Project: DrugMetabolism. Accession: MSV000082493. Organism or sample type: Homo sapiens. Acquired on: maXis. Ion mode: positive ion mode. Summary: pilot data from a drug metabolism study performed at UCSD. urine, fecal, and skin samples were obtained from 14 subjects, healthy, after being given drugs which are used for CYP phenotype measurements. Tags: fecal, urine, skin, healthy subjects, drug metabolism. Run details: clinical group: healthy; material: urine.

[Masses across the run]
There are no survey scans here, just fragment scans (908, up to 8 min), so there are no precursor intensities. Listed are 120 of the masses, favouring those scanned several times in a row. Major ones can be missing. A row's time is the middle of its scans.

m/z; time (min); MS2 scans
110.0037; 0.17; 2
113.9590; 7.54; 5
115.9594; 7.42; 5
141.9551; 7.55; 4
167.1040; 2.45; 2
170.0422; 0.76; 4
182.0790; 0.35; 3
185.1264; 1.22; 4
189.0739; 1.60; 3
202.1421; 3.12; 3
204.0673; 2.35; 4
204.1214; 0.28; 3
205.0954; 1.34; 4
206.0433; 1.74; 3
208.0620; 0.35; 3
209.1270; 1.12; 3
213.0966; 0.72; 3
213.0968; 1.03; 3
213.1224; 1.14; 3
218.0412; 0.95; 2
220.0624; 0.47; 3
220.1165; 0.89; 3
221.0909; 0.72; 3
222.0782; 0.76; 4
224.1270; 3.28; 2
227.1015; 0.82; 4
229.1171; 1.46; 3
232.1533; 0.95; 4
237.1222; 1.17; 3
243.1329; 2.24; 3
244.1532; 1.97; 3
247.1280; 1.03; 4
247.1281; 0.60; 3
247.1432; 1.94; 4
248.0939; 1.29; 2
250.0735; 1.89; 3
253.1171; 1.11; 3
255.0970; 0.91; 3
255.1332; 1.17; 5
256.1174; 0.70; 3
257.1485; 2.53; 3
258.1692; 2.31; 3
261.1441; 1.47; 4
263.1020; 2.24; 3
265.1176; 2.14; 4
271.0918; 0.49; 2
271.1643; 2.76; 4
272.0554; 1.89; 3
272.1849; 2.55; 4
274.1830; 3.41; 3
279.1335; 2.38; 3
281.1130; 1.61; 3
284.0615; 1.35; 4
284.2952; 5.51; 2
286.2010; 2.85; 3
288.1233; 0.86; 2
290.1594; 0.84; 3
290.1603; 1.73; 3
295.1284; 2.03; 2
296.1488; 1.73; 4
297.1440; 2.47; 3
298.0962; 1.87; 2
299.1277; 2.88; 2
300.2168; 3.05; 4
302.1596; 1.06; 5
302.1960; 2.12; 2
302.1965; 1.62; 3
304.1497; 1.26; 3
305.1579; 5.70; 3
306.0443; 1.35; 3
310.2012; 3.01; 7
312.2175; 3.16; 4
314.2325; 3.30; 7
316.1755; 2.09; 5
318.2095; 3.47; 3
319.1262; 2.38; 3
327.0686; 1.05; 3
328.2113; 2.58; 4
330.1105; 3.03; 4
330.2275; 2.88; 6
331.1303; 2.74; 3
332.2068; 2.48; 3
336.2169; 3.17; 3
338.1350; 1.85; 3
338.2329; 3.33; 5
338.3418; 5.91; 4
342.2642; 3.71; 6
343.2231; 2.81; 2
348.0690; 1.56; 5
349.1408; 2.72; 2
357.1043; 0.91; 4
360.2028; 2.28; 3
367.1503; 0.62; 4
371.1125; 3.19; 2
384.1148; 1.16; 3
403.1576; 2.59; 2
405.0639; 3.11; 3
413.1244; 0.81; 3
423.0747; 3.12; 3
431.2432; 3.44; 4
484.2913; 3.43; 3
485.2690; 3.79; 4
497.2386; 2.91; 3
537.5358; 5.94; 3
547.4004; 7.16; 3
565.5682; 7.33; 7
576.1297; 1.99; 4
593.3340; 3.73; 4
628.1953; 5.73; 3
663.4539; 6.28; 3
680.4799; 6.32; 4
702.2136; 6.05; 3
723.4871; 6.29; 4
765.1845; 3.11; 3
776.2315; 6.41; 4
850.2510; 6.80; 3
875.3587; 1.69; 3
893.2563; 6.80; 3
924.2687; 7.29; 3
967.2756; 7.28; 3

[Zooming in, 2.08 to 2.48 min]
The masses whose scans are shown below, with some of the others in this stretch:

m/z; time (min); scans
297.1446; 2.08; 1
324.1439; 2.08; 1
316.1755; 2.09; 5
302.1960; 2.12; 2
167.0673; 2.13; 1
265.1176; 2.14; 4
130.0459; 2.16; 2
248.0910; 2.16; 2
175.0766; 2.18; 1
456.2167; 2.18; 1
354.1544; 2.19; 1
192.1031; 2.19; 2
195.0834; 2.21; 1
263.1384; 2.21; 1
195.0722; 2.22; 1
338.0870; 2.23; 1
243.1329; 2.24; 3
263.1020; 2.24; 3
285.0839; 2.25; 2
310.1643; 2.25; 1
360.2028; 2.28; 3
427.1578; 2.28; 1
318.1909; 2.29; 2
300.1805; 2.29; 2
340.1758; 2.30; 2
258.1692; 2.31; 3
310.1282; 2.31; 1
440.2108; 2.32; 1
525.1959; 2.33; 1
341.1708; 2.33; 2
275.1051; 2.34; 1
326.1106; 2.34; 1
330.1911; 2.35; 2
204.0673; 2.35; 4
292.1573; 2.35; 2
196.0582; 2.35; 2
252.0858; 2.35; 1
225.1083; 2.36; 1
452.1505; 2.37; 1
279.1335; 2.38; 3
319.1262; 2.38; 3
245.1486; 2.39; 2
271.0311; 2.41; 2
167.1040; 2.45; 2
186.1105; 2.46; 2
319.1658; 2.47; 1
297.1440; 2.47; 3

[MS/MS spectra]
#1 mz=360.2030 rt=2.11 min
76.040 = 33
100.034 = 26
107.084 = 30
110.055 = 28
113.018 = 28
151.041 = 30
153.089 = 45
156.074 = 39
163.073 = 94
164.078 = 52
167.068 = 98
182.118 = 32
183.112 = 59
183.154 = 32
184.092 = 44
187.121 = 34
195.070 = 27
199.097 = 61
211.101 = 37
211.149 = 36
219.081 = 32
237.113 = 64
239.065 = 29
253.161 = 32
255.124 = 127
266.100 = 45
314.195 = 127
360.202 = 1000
Precursor loses CH2O2 to 314.195. Low-mass fragments fit 76.040 C2H6NO2+.

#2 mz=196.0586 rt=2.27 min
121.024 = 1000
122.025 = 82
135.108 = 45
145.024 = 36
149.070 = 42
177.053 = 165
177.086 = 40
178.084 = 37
Tentative composition C9H10NO4+. This scan alone may not settle the call. Much of the strong signal is not assigned to this ion.

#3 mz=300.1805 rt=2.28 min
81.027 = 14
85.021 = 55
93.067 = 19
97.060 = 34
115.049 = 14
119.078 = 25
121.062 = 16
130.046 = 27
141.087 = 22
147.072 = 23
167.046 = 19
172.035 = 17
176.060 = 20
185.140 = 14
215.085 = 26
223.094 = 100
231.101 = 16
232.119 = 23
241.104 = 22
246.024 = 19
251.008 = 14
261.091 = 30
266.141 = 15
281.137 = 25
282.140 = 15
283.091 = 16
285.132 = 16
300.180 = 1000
Precursor loses C3H9N to 241.104.

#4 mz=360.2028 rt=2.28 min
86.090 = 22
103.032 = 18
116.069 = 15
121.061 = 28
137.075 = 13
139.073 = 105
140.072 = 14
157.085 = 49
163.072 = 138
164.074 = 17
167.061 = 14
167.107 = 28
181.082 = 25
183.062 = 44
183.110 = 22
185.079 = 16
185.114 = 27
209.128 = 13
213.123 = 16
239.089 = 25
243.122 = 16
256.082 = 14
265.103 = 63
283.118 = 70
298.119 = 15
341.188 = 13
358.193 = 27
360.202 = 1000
Low-mass fragments fit 140.072 C7H10NO2+, 116.069 C5H10NO2+.

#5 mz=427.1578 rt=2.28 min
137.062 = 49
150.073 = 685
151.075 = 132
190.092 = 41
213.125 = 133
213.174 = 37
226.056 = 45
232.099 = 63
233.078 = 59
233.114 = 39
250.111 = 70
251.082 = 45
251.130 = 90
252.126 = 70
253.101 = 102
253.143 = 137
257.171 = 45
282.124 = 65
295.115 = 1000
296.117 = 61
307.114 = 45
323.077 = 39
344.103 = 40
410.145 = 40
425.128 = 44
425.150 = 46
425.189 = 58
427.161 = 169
Tentative composition C16H23N6O8+.
Chance of each structure for C16H22N6O8 [M+H]+: CC(O)C(NC(=O)N(C)c1ncnc2c1ncn2C1OC(CO)C(O)C1O)C(=O)O 39% | CN(C(=O)NC1OCC(O)C1O)c1ncnc2c1ncn2C1OC(CO)C(O)C1O 7% | not listed 54%
Peak formulas, by exact mass: m/z 190.092 C5H12N5O3+ | m/z 250.111 C7H16N5O5+ | m/z 251.130 C15H15N4+ | m/z 252.126 C14H14N5+

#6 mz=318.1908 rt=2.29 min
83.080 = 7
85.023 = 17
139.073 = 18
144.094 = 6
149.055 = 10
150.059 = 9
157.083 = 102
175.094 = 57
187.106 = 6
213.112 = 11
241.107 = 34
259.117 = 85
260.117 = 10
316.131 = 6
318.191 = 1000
Composition C15H28NO6+; not identified further.
Peak formulas, by exact mass: m/z 139.073 C8H11O2+ | m/z 175.094 C8H15O4+ | m/z 213.112 C11H17O4+ | m/z 241.107 C12H17O5+ | m/z 259.117 C12H19O6+ (C3H9N lost) | m/z 318.191 C15H28NO6+ (precursor)

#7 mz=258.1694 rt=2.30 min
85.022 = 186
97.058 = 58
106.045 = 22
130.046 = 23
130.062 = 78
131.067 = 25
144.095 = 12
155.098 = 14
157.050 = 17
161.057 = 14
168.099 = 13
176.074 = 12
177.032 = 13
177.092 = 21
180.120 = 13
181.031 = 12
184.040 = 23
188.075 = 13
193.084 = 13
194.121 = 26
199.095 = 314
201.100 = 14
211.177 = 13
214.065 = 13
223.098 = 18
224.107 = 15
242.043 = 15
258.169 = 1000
Tentative composition C13H24NO4+. This scan alone may not settle the call.
Peak formulas, by exact mass: m/z 157.050 C7H9O4+ | m/z 177.092 C11H13O2+ | m/z 180.120 C7H18NO4+ (C6H6 lost) | m/z 199.095 C10H15O4+ (C3H9N lost) | m/z 258.169 C13H24NO4+ (precursor)

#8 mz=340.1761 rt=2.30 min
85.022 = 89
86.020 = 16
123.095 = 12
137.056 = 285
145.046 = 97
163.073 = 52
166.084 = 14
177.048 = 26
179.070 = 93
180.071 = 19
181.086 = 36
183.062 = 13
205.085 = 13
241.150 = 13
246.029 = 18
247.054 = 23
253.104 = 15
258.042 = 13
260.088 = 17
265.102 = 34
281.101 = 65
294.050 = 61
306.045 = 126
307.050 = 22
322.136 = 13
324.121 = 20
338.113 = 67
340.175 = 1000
Tentative composition C17H26NO6+. This scan alone may not settle the call.

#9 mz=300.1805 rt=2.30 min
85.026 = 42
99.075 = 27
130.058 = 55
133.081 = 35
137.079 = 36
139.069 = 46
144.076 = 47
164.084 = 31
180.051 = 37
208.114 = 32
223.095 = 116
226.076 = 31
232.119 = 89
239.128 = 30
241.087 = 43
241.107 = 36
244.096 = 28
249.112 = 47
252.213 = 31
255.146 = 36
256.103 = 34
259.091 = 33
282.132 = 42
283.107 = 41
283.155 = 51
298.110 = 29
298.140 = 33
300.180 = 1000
Composition C15H26NO5+; not identified further. This ion alone may not settle the call.

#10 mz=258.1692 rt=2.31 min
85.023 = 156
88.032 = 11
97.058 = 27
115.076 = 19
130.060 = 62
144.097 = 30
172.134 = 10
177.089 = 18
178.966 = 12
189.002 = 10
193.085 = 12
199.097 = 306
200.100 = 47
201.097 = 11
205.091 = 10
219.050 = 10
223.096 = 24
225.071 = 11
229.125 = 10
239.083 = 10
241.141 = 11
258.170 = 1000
Tentative composition C13H24NO4+.
Peak formulas, by exact mass: m/z 115.076 C6H11O2+ | m/z 177.089 C11H13O2+ | m/z 199.097 C10H15O4+ (C3H9N lost) | m/z 258.170 C13H24NO4+ (precursor)

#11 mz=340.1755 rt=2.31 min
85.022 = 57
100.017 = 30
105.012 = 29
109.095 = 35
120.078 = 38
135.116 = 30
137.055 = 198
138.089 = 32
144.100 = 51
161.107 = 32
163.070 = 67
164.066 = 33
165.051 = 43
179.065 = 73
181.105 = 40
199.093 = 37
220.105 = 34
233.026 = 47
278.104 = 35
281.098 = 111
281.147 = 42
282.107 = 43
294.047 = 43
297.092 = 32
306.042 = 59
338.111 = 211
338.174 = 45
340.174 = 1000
Tentative composition C17H26NO6+. This scan alone may not settle the call.

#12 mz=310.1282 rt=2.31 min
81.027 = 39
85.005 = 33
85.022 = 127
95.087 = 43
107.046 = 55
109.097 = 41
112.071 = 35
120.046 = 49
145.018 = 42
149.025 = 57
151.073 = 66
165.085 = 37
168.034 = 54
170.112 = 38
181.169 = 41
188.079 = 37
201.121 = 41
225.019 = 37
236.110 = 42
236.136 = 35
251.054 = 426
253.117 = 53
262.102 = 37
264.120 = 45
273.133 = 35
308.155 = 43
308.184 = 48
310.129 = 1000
Precursor loses CH2O2 to 264.120, C3H9N to 251.054. Low-mass fragments fit 95.087 C7H11+.

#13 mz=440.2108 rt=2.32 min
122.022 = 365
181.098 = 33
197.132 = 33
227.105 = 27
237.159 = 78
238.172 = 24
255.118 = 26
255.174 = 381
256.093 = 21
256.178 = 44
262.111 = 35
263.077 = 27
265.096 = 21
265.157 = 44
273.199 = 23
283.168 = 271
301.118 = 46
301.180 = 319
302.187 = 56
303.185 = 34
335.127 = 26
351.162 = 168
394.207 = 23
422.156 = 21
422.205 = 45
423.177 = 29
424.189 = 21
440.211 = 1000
Tentative composition C22H34NO6S+.
Peak formulas, by exact mass: m/z 122.022 C6H4NO2+ | m/z 197.132 C15H17+ | m/z 227.105 C15H15O2+ | m/z 255.174 C18H23O+ | m/z 262.111 C11H20NO4S+ | m/z 265.157 C19H21O+ | m/z 283.168 C19H23O2+ | m/z 335.127 C18H23O4S+ | m/z 351.162 C19H27O4S+ (C3H7NO2 lost) | m/z 394.207 C21H32NO4S+ (CH2O2 lost) | m/z 423.177 C22H31O6S+ (NH3 lost) | m/z 440.211 C22H34NO6S+ (precursor)

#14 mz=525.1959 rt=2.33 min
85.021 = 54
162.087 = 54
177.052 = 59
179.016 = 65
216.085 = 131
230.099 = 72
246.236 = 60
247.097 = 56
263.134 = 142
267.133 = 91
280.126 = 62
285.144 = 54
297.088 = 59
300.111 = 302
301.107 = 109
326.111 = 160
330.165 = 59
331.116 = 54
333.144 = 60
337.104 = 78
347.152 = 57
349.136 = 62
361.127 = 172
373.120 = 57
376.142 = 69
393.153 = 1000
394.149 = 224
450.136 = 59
Tentative composition C21H29N6O10+.
Chance of each structure for C21H28N6O10 [M+H]+: COC(=O)NC(C(=O)OC)C(O)Cc1c(C)nc2n(C)c3c(ncn3C3OC(CO)C(O)C3O)c(=O)n12 22% | not listed 78%
Peak formulas, by exact mass: m/z 162.087 C5H12N3O3+ | m/z 263.134 C9H19N4O5+ | m/z 297.088 C16H13N2O4+ | m/z 330.165 C14H24N3O6+ | m/z 373.120 C15H21N2O9+

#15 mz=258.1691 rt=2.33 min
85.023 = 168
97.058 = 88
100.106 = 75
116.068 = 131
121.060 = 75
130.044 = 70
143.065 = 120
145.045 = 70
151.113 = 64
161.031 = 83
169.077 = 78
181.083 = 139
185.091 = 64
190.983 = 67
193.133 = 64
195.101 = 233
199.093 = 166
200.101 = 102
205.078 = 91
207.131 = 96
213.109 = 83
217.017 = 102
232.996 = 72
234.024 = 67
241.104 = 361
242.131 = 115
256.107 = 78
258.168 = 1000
Tentative composition C13H24NO4+. This scan alone may not settle the call.

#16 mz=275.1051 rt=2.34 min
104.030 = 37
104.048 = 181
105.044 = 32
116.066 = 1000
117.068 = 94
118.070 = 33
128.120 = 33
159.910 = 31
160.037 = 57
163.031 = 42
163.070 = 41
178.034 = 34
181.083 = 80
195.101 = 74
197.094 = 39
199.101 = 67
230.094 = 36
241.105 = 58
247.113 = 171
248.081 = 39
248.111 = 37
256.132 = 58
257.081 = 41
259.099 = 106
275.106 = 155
Ion C11H19N2O4S+, likely [M+H]+ of C11H18N2O4S; structure open. This scan alone may not settle the call.
Chance of each structure for C11H18N2O4S [M+H]+: CSCCC(NC=O)C(=O)N1CCCC1C(=O)O (in silico) 18% | not listed 82%
Peak formulas, by exact mass: m/z 104.048 C7H6N+ | m/z 160.037 C9H6NO2+ | m/z 163.031 C8H7N2S+ | m/z 163.070 C5H11N2O4+ | m/z 195.101 C11H15O3+ (H4N2OS lost) | m/z 275.106 C11H19N2O4S+ (precursor)

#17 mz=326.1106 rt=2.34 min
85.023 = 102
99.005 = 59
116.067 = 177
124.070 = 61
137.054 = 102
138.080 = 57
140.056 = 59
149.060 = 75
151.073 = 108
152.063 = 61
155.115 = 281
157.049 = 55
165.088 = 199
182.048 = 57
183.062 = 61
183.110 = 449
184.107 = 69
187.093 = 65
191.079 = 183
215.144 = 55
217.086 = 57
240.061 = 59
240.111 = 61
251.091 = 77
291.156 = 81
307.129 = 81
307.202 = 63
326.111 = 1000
Ion C15H17N3NaO4+, likely [M+Na]+ of C15H17N3O4; structure open. This ion alone may not settle the call.
Peak formulas, by exact mass: m/z 99.005 C2H4NaO3+ | m/z 137.054 C3H9N2O4+ | m/z 149.060 C9H9O2+ | m/z 151.073 C7H12NaO2+ | m/z 157.049 C7H9O4+ | m/z 183.062 C7H12NaO4+ | m/z 183.110 C9H15N2O2+ | m/z 217.086 C13H13O3+ | m/z 240.061 C12H11NNaO3+ (C3H6N2O lost) | m/z 240.111 C12H15N3NaO+ (C3H2O3 lost) | m/z 326.111 C15H17N3NaO4+ (precursor)

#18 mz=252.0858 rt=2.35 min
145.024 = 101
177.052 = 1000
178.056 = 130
Precursor loses C2H5NO2 to 177.052. Ranked ion formulas (unconfirmed): C10H13F3NO3+ 0.25.

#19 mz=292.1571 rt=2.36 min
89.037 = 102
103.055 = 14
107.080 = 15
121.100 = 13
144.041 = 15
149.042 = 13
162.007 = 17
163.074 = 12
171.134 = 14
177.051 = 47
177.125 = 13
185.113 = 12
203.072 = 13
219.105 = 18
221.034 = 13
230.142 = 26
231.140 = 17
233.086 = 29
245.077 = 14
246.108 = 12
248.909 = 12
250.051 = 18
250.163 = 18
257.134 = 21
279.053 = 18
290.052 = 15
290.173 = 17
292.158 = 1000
Low-mass fragments fit 107.080 C3H11N2O2+.

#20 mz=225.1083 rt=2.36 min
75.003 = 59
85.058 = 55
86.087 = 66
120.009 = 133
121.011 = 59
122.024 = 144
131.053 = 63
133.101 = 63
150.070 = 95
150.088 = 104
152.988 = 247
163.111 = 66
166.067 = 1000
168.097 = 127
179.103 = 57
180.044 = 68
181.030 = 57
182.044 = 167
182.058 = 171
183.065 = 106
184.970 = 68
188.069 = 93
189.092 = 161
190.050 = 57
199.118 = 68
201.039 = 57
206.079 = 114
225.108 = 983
Tentative composition C10H18NaO4+. This ion alone may not settle the call. Much of the strong signal is not assigned to this ion.

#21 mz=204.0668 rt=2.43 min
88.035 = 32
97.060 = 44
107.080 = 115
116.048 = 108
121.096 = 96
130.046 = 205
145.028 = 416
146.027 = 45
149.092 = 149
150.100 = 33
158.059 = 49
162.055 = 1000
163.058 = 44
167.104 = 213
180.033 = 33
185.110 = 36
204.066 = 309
Ion C11H10NO3+, likely [M+H]+ of C11H9NO3; structure open.
Peak formulas, by exact mass: m/z 116.048 C8H6N+ (C3H4O3 lost) | m/z 145.028 C9H5O2+ (C2H5NO lost) | m/z 158.059 C10H8NO+ (CH2O2 lost) | m/z 162.055 C9H8NO2+ (C2H2O lost) | m/z 204.066 C11H10NO3+ (precursor)

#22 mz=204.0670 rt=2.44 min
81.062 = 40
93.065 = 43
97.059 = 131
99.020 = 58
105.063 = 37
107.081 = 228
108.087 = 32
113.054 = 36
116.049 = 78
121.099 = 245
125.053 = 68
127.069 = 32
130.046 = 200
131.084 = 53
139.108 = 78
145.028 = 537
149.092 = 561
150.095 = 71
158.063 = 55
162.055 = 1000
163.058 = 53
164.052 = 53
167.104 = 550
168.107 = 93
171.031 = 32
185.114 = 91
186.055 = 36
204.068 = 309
Ion C11H10NO3+, likely [M+H]+ of C11H9NO3; structure open. Much of the strong signal is not assigned to this ion.

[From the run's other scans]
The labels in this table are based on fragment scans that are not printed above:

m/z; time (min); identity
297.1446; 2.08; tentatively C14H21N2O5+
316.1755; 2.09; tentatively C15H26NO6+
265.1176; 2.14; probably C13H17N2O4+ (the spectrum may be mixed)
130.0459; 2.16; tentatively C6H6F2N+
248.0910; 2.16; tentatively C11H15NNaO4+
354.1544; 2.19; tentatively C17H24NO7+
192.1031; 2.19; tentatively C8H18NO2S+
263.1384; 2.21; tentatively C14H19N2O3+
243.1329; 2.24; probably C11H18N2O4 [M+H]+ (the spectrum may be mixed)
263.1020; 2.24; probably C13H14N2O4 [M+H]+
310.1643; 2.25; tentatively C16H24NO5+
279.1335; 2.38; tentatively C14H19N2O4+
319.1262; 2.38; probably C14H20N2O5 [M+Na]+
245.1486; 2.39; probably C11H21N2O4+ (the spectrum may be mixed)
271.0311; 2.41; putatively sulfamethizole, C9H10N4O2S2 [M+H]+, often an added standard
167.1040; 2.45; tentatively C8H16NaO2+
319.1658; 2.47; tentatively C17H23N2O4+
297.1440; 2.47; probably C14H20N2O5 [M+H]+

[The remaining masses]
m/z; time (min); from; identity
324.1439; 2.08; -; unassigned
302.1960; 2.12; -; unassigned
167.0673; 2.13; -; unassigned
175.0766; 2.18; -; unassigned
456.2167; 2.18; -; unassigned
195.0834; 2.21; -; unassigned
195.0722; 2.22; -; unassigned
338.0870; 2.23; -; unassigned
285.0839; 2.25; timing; probably [M+Na]+ of the molecule that gives 263.1020 (C13H14N2O4)
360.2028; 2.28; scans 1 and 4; unassigned
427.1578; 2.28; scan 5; tentatively C16H23N6O8+
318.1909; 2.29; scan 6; C15H28NO6+
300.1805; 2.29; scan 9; probably C15H26NO5+
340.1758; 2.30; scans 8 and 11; tentatively C17H26NO6+
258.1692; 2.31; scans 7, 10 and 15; tentatively C13H24NO4+
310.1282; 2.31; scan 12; unassigned
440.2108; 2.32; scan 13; tentatively C22H34NO6S+
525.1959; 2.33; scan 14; tentatively C21H29N6O10+
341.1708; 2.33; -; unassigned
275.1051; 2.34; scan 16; probably C11H18N2O4S [M+H]+
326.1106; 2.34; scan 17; probably C15H17N3O4 [M+Na]+
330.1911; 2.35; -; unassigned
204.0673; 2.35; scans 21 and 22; probably C11H9NO3 [M+H]+
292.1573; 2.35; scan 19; unassigned
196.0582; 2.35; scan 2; tentatively C9H10NO4+ (the spectrum may be mixed)
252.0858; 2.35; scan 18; unassigned
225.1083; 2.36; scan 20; tentatively C10H18NaO4+ (the spectrum may be mixed)
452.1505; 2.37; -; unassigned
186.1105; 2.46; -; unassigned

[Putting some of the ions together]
- At 2.24 min, 2 masses probably come from one molecule, C13H14N2O4: 263.1020 [M+H]+ and 285.0839 [M+Na]+.